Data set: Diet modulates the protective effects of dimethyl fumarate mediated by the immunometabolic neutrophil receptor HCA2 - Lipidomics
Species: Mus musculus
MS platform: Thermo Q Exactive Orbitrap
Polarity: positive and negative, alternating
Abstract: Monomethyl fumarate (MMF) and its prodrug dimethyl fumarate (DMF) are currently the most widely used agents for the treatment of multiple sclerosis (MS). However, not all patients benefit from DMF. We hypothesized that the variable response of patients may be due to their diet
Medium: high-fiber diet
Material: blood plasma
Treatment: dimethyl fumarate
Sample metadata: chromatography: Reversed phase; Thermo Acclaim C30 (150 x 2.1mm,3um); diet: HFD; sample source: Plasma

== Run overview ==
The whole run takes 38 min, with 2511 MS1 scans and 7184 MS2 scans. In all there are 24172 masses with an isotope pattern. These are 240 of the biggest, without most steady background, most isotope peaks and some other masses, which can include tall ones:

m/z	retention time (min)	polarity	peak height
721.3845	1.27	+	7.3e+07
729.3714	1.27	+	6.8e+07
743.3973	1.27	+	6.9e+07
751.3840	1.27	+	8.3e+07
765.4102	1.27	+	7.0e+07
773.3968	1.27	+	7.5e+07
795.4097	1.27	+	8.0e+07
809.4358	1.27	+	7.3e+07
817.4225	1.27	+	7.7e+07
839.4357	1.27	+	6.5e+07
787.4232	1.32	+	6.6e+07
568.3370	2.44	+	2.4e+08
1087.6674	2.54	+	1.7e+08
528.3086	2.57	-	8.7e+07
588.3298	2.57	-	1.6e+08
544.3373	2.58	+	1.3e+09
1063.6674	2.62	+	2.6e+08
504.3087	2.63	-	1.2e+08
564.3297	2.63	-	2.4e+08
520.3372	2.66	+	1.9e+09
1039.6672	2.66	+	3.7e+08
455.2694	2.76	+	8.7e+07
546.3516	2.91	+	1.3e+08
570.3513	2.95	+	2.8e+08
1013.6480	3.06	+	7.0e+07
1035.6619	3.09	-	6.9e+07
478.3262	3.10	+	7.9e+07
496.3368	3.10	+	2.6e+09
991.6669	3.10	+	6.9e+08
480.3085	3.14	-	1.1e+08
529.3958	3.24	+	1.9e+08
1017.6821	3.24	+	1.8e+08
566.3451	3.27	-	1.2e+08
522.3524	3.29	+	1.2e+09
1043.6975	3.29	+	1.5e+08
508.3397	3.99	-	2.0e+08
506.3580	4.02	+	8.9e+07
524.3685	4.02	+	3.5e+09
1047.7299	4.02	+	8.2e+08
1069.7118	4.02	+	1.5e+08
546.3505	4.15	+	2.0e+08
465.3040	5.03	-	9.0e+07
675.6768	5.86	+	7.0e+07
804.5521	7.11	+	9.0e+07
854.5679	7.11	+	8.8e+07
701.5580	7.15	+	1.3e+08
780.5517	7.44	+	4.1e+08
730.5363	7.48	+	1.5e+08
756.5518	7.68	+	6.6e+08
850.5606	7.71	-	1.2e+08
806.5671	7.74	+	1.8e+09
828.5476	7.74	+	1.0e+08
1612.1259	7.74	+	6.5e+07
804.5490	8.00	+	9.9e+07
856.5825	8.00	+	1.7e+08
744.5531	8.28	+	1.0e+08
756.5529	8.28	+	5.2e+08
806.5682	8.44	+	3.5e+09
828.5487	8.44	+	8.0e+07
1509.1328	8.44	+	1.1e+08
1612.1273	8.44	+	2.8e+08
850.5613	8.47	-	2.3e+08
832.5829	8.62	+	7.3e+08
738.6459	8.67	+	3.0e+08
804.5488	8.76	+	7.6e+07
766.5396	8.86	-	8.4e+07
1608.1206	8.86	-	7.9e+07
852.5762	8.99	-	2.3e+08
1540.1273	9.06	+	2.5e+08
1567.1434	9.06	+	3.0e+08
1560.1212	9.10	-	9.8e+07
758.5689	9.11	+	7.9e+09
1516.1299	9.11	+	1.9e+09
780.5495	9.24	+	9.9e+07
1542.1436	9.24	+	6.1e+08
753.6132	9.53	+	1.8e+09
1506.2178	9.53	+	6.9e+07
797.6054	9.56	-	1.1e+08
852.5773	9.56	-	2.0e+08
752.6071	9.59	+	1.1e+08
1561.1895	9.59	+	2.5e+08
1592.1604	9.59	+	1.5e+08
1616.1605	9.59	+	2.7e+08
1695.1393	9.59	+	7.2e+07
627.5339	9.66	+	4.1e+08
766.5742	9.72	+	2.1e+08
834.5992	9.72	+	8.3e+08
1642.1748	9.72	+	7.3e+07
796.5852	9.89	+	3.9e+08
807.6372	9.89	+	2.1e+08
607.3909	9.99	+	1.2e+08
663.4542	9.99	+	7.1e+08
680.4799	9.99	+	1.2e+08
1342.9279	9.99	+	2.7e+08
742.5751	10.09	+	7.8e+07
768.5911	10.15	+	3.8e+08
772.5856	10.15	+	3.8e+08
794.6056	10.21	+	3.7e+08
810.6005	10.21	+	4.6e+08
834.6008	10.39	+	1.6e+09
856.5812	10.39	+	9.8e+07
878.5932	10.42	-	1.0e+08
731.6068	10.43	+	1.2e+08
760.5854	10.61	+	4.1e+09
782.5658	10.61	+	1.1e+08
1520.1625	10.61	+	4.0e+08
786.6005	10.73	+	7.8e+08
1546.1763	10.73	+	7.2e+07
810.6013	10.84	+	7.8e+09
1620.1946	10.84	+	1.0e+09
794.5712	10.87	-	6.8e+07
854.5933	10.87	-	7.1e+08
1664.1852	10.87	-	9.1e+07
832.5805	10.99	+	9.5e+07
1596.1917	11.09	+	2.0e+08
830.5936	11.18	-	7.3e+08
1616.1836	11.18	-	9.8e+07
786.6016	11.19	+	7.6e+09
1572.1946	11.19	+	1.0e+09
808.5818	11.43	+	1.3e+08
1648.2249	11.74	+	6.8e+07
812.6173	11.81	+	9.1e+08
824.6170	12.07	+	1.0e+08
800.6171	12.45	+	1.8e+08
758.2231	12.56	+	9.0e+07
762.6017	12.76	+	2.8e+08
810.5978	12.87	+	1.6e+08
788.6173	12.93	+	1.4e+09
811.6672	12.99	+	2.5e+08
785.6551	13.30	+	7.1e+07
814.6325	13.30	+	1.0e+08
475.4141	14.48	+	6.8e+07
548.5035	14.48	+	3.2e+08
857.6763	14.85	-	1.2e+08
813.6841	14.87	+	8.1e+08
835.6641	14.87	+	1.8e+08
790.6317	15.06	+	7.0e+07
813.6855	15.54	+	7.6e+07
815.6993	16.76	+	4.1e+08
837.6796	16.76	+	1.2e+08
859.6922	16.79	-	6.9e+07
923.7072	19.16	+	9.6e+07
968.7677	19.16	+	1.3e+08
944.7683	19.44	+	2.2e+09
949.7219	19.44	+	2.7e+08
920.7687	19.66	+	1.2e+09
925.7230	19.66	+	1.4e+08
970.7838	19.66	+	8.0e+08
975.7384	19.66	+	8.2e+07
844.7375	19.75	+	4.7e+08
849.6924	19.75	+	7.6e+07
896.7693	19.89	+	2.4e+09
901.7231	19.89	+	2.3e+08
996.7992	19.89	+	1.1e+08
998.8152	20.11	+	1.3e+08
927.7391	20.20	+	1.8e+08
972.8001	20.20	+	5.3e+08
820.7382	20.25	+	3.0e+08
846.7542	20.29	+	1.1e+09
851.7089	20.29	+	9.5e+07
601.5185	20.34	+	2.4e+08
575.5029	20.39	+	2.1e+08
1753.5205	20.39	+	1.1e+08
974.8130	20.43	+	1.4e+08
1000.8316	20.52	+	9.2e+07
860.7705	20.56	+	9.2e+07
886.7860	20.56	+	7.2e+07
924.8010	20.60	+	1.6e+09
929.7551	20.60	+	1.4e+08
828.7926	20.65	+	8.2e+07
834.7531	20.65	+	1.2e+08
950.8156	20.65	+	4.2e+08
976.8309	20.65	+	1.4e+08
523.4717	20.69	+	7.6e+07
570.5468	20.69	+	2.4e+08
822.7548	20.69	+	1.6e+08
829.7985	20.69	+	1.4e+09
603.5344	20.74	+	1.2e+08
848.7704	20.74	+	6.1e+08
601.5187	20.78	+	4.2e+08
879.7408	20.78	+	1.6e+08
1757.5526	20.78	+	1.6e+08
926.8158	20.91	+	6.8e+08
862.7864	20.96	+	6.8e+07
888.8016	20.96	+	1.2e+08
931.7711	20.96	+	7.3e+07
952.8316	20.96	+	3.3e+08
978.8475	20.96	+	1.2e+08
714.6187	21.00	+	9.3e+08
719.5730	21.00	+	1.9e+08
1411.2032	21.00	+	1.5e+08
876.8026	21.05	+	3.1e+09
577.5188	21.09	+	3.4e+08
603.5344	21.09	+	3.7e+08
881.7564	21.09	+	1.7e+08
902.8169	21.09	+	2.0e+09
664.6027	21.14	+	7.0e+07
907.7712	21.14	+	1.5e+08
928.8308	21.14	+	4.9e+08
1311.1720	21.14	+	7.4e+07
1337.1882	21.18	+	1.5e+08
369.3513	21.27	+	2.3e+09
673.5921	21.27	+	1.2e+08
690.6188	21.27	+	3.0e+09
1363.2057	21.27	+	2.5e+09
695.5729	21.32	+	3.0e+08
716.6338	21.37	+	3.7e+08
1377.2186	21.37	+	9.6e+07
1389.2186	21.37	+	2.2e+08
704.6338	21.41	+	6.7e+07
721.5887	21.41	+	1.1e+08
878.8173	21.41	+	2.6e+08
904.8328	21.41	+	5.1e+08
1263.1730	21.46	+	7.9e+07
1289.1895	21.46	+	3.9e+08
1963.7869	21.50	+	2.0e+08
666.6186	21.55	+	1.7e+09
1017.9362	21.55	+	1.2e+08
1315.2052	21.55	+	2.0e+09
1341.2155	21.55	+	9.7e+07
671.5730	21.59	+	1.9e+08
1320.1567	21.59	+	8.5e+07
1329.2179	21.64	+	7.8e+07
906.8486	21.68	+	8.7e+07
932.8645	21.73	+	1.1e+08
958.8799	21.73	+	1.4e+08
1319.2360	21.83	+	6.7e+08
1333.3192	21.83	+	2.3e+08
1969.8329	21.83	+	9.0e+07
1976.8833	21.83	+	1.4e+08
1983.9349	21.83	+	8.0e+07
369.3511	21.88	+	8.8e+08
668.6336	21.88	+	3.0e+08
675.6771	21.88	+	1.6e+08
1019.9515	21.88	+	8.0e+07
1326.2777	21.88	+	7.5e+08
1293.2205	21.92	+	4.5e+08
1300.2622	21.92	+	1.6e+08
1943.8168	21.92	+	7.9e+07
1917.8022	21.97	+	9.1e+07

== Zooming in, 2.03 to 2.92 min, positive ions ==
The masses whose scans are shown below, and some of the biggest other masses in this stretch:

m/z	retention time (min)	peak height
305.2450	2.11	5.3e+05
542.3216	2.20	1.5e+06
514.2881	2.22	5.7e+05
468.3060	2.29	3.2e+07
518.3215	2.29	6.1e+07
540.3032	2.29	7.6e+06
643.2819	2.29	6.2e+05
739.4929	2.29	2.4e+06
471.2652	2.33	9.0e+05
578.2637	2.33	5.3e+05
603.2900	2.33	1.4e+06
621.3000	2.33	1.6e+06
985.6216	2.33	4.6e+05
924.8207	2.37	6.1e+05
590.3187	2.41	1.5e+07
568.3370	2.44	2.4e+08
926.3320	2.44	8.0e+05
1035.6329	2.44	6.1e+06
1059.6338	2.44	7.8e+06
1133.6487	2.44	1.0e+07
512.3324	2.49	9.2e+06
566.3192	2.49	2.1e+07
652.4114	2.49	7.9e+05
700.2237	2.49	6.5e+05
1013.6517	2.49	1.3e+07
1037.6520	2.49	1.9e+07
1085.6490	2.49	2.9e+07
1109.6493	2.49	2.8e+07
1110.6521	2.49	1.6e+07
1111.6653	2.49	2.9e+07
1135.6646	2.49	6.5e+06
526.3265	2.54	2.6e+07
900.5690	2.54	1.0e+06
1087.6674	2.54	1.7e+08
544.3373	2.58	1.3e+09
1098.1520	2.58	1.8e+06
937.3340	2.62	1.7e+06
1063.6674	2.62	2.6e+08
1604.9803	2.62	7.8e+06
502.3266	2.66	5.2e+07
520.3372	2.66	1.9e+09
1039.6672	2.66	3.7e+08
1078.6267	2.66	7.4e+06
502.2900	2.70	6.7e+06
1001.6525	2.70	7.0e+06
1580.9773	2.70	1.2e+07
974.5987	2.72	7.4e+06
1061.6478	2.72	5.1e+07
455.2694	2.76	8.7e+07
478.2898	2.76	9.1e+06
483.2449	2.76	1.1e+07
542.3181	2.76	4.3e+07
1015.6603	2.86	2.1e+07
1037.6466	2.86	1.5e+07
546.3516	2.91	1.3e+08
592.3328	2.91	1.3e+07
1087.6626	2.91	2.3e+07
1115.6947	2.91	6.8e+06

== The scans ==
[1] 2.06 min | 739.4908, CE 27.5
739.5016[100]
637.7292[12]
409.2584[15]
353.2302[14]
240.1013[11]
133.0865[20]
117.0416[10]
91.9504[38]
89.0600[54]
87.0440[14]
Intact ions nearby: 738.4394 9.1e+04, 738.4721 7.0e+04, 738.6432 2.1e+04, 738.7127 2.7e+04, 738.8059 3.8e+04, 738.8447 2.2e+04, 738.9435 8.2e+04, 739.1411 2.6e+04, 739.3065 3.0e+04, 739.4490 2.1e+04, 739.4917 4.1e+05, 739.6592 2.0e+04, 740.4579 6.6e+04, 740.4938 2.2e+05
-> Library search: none. Formula: undetermined. Fragments with one fitting formula: 89.0600 C4H9O2+, 87.0440 C4H7O2+. Commonly read as 89.0600 (polyethylene glycol unit), though other structures fit.

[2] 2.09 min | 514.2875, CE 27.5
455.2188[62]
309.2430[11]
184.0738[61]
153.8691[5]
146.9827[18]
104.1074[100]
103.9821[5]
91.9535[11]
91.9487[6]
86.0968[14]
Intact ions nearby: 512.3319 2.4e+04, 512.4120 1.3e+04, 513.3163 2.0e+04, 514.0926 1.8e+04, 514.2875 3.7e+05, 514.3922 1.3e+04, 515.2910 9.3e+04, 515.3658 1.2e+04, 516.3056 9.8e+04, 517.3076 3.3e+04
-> A weak lead: LPC 16:2, C24H46NO7P, [M+Na]+. Estimated probability 0.59.
Peak assignments:
- 86.0968: C5H12N+
- 104.1074: C5H14NO+
- 146.9827: C2H5NaO4P+
- 455.2188: C21H37NaO7P+ loss of C3H9N

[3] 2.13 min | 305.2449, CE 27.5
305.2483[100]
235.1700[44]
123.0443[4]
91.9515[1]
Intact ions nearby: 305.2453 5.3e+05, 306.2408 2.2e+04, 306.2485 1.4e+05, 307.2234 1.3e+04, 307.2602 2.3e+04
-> Ion formula probably C20H33O2+. Estimated probability 0.78.
Peak assignments:
- 123.0443: C7H7O2+
- 235.1700: C15H23O2+ loss of C5H10
- 305.2483: C20H33O2+ precursor

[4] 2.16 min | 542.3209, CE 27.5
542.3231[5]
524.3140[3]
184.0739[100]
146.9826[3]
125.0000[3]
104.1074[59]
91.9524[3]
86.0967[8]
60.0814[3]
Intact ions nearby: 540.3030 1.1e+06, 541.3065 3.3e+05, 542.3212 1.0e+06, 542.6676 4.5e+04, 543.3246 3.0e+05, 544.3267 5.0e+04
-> Probably LPC 20:5, C28H48NO7P, as [M+H]+. Estimated probability 0.82.
Peak assignments:
- 86.0967: C5H12N+
- 104.1074: C5H14NO+
- 184.0739: C5H15NO4P+
- 542.3231: C28H49NO7P+ precursor

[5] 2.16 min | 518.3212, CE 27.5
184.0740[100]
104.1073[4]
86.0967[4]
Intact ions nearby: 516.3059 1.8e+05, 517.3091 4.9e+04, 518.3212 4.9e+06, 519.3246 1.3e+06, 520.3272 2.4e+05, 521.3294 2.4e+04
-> Probably LPC 18:3, C26H48NO7P, as [M+H]+. This ion alone may not settle the call. Estimated probability 0.74.
Peak assignments:
- 184.0740: C5H15NO4P+

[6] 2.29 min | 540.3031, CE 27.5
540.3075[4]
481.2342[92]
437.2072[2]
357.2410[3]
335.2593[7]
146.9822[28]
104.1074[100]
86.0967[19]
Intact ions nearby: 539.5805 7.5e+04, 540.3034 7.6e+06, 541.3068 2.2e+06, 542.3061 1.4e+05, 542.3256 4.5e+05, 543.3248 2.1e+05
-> Appears at about the same time as scan 5, and together they fit one molecule, C26H48NO7P, as [M+H]+ there and [M+Na]+ here. So this ion is probably C26H48NNaO7P+.
Peak assignments:
- 86.0967: C5H12N+
- 104.1074: C5H14NO+
- 146.9822: C2H5NaO4P+
- 481.2342: C23H39NaO7P+ loss of C3H9N
- 540.3075: C26H48NNaO7P+ precursor

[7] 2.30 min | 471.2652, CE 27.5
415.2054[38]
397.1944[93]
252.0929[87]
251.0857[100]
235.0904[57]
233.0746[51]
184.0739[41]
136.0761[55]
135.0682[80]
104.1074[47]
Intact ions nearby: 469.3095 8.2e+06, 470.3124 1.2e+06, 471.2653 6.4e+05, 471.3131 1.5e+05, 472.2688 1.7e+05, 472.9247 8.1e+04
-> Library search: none. Formula: undetermined. Precursor loses C4H8 to 415.2054. Fragments with one fitting formula: 104.1074 C5H14NO+. Commonly read as 104.1074 (choline), though other structures fit.

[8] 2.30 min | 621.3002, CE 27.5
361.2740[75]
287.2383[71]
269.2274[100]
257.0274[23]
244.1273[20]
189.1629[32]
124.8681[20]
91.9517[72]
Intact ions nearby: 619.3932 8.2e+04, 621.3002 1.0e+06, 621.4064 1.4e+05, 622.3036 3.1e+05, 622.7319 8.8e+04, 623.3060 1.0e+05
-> Probably LPI 20:4, C29H49O12P, as [M+H]+. A better scan would help confirm this. Estimated probability 0.75.
Peak assignments:
- 189.1629: C14H21+
- 244.1273: C19H16+•
- 269.2274: C20H29+
- 287.2383: C20H31O+
- 361.2740: C23H37O3+

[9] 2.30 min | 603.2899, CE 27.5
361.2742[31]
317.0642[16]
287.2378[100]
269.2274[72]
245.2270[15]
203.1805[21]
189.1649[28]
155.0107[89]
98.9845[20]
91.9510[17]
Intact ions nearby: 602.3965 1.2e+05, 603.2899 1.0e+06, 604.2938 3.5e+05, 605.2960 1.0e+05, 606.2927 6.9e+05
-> Ion formula probably C29H48O11P+. Estimated probability 0.86.
Peak assignments:
- 98.9845: H4O4P+
- 155.0107: C3H8O5P+
- 189.1649: C14H21+
- 203.1805: C15H23+
- 245.2270: C18H29+
- 269.2274: C20H29+
- 287.2378: C20H31O+
- 361.2742: C23H37O3+

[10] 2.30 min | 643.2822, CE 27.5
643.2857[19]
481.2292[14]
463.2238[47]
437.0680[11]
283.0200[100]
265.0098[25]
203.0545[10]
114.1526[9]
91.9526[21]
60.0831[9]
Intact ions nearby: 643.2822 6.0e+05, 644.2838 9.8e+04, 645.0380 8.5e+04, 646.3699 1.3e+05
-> Appears at about the same time as scan 8, and the two masses fit one molecule, C29H49O12P, as [M+H]+ there and [M+Na]+ here. The ion is then C29H49NaO12P+.
Peak assignments:
- 283.0200: C6H13NaO9P+
- 463.2238: C23H37NaO6P+
- 643.2857: C29H49NaO12P+ precursor

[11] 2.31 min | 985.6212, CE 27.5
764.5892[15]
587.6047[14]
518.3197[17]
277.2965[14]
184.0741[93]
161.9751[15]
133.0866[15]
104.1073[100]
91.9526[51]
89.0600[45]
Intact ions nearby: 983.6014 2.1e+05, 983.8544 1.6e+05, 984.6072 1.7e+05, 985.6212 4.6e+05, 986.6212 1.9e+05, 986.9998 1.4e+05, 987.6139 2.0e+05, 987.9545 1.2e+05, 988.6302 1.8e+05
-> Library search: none. Formula: undetermined. Fragments with one fitting formula: 104.1073 C5H14NO+, 89.0600 C4H9O2+. Commonly read as 104.1073 (choline), 89.0600 (polyethylene glycol unit), though other structures fit.

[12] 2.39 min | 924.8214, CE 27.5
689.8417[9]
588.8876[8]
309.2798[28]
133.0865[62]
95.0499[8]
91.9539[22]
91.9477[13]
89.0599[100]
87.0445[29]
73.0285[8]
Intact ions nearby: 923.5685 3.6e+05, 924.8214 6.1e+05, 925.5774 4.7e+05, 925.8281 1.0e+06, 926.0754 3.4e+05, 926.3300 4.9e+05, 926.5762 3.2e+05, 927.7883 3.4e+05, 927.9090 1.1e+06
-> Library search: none. Formula: undetermined. Fragments with one fitting formula: 89.0599 C4H9O2+, 87.0445 C4H7O2+, 73.0285 C3H5O2+. Commonly read as 89.0599 (polyethylene glycol unit), though other structures fit.

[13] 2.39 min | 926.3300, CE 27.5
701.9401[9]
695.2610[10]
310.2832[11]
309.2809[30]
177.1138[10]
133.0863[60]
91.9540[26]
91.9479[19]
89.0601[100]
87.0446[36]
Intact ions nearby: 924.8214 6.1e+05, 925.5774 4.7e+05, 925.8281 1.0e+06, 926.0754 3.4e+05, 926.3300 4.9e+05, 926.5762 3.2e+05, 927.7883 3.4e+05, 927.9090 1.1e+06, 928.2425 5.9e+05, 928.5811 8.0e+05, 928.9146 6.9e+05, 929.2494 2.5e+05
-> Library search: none. Formula: undetermined. Fragments with one fitting formula: 89.0601 C4H9O2+, 87.0446 C4H7O2+. Commonly read as 89.0601 (polyethylene glycol unit), though other structures fit. The spectrum may be mixed.

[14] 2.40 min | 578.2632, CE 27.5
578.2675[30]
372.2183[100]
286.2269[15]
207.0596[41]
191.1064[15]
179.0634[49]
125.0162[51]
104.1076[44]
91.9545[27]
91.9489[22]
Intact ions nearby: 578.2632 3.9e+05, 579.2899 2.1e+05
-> Ion formula probably C26H47KNNaO7P+. This ion alone may not settle the call. Estimated probability 0.72.
Peak assignments:
- 104.1076: C5H14NO+
- 191.1064: C12H15O2+
- 578.2675: C26H47KNNaO7P+ precursor

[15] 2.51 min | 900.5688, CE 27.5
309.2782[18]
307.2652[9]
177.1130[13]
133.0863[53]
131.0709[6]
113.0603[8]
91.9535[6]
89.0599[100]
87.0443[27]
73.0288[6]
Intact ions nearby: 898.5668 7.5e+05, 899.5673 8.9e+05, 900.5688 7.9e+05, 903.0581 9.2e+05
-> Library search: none. Formula: undetermined. Fragments with one fitting formula: 89.0599 C4H9O2+, 87.0443 C4H7O2+, 73.0288 C3H5O2+. Commonly read as 89.0599 (polyethylene glycol unit), though other structures fit.

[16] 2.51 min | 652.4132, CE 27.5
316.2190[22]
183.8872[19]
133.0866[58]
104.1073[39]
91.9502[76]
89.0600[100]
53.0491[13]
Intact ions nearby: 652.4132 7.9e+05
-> Ion formula probably C28H62NO15+. Estimated probability 0.73.
Peak assignments:
- 89.0600: C4H9O2+
- 133.0866: C6H13O3+
- 316.2190: C24H28+•

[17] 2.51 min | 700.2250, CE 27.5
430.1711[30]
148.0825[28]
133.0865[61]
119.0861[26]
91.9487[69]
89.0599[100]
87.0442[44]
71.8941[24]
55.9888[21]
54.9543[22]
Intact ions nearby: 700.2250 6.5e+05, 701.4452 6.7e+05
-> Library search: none. Formula: undetermined. Fragments with one fitting formula: 119.0861 C9H11+, 89.0599 C4H9O2+, 87.0442 C4H7O2+. Commonly read as 89.0599 (polyethylene glycol unit), though other structures fit.

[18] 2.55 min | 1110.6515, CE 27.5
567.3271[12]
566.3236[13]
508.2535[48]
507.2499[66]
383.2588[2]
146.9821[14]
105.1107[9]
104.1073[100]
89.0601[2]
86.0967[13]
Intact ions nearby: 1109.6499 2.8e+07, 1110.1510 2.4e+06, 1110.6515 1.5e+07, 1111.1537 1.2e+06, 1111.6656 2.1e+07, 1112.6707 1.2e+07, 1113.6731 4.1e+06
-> Ion formula probably C56H100N2NaO14P2+. What was isolated is the M+1 isotope of that ion. Estimated probability 0.87.

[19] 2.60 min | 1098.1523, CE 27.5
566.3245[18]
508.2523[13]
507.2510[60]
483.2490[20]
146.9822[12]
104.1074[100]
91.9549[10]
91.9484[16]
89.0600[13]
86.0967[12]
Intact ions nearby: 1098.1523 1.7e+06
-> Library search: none. Formula: undetermined. Fragments with one fitting formula: 104.1074 C5H14NO+, 89.0600 C4H9O2+, 86.0967 C5H12N+. Commonly read as 104.1074 (choline), though other structures fit.

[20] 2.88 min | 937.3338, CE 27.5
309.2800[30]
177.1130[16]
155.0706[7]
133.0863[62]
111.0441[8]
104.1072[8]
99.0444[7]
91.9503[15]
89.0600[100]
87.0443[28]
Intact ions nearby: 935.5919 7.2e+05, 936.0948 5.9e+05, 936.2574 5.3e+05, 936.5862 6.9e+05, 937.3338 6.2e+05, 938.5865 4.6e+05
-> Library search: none. Formula: undetermined. Fragments with one fitting formula: 104.1072 C5H14NO+, 89.0600 C4H9O2+, 87.0443 C4H7O2+. Commonly read as 89.0600 (polyethylene glycol unit), though other structures fit.

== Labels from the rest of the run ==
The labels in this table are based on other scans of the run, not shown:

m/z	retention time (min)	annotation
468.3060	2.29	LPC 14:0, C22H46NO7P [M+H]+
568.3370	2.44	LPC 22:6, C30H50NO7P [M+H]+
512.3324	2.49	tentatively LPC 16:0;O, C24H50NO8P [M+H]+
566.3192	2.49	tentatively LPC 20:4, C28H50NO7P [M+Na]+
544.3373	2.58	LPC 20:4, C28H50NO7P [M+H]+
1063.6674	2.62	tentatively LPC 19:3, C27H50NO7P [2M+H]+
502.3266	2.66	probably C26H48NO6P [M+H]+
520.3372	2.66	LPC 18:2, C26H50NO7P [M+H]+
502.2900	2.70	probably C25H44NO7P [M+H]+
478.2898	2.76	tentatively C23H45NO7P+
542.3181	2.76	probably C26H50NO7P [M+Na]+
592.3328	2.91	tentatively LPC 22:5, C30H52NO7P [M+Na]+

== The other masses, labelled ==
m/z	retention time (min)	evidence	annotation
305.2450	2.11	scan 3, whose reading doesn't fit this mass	not assigned
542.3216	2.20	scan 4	likely LPC 20:5, C28H48NO7P [M+H]+
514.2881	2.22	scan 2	tentatively LPC 16:2, C24H46NO7P [M+Na]+
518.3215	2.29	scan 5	likely LPC 18:3, C26H48NO7P [M+H]+
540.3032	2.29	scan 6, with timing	probably [M+Na]+ of the molecule that gives 518.3215 (likely LPC 18:3)
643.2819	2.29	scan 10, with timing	probably [M+Na]+ of the molecule that gives 621.3000 (likely LPI 20:4)
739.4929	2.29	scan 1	not assigned
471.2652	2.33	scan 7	not assigned
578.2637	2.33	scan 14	tentatively C26H47KNNaO7P+
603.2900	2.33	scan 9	tentatively C29H48O11P+
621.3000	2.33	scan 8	likely LPI 20:4, C29H49O12P [M+H]+
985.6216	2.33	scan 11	not assigned
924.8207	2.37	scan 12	not assigned
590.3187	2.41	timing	probably [M+Na]+ of the molecule that gives 568.3370 (LPC 22:6)
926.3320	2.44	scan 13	not assigned
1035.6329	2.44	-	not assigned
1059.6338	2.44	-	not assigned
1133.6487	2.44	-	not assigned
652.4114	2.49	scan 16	tentatively C28H62NO15+
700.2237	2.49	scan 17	not assigned
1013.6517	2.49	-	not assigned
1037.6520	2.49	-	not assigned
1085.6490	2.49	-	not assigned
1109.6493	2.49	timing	probably [2M+Na]+ of the molecule that gives 566.3192 (tentatively LPC 20:4)
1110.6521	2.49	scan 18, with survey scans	probably an isotope peak of 1109.6493
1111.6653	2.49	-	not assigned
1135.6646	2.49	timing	probably [2M+H]+ of the molecule that gives 568.3370 (LPC 22:6)
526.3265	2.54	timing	probably [M+H-H2O]+ of the molecule that gives 544.3373 (LPC 20:4)
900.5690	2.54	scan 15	not assigned
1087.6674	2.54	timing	probably [2M+H]+ of the molecule that gives 544.3373 (LPC 20:4)
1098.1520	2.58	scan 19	not assigned
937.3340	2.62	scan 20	not assigned
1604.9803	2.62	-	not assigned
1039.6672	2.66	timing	probably [2M+H]+ of the molecule that gives 520.3372 (LPC 18:2)
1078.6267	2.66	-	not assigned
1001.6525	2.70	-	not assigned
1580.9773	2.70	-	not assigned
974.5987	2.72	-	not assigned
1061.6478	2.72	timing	probably [2M+Na]+ of the molecule that gives 520.3372 (LPC 18:2)
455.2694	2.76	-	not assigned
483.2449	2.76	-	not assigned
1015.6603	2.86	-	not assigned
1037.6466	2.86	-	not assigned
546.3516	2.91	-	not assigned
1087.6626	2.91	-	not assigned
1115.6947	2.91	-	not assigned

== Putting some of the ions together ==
- At 2.29 min, 2 masses probably come from one molecule, likely LPC 18:3 (C26H48NO7P): 518.3215 [M+H]+ and 540.3032 [M+Na]+.
- At 2.33 min, 2 masses probably come from one molecule, likely LPI 20:4 (C29H49O12P): 621.3000 [M+H]+ and 643.2819 [M+Na]+.
- At 2.44 min, 3 masses probably come from one molecule, LPC 22:6 (C30H50NO7P): 568.3370 [M+H]+, 590.3187 [M+Na]+ and 1135.6646 [2M+H]+.
- At 2.49 min, 2 masses probably come from one molecule, tentatively LPC 20:4 (C28H50NO7P): 566.3192 [M+Na]+ and 1109.6493 [2M+Na]+.
- At 2.58 min, 3 masses probably come from one molecule, LPC 20:4 (C28H50NO7P): 544.3373 [M+H]+, 526.3265 [M+H-H2O]+ and 1087.6674 [2M+H]+.
- At 2.66 min, 3 masses probably come from one molecule, LPC 18:2 (C26H50NO7P): 520.3372 [M+H]+, 1039.6672 [2M+H]+ and 1061.6478 [2M+Na]+.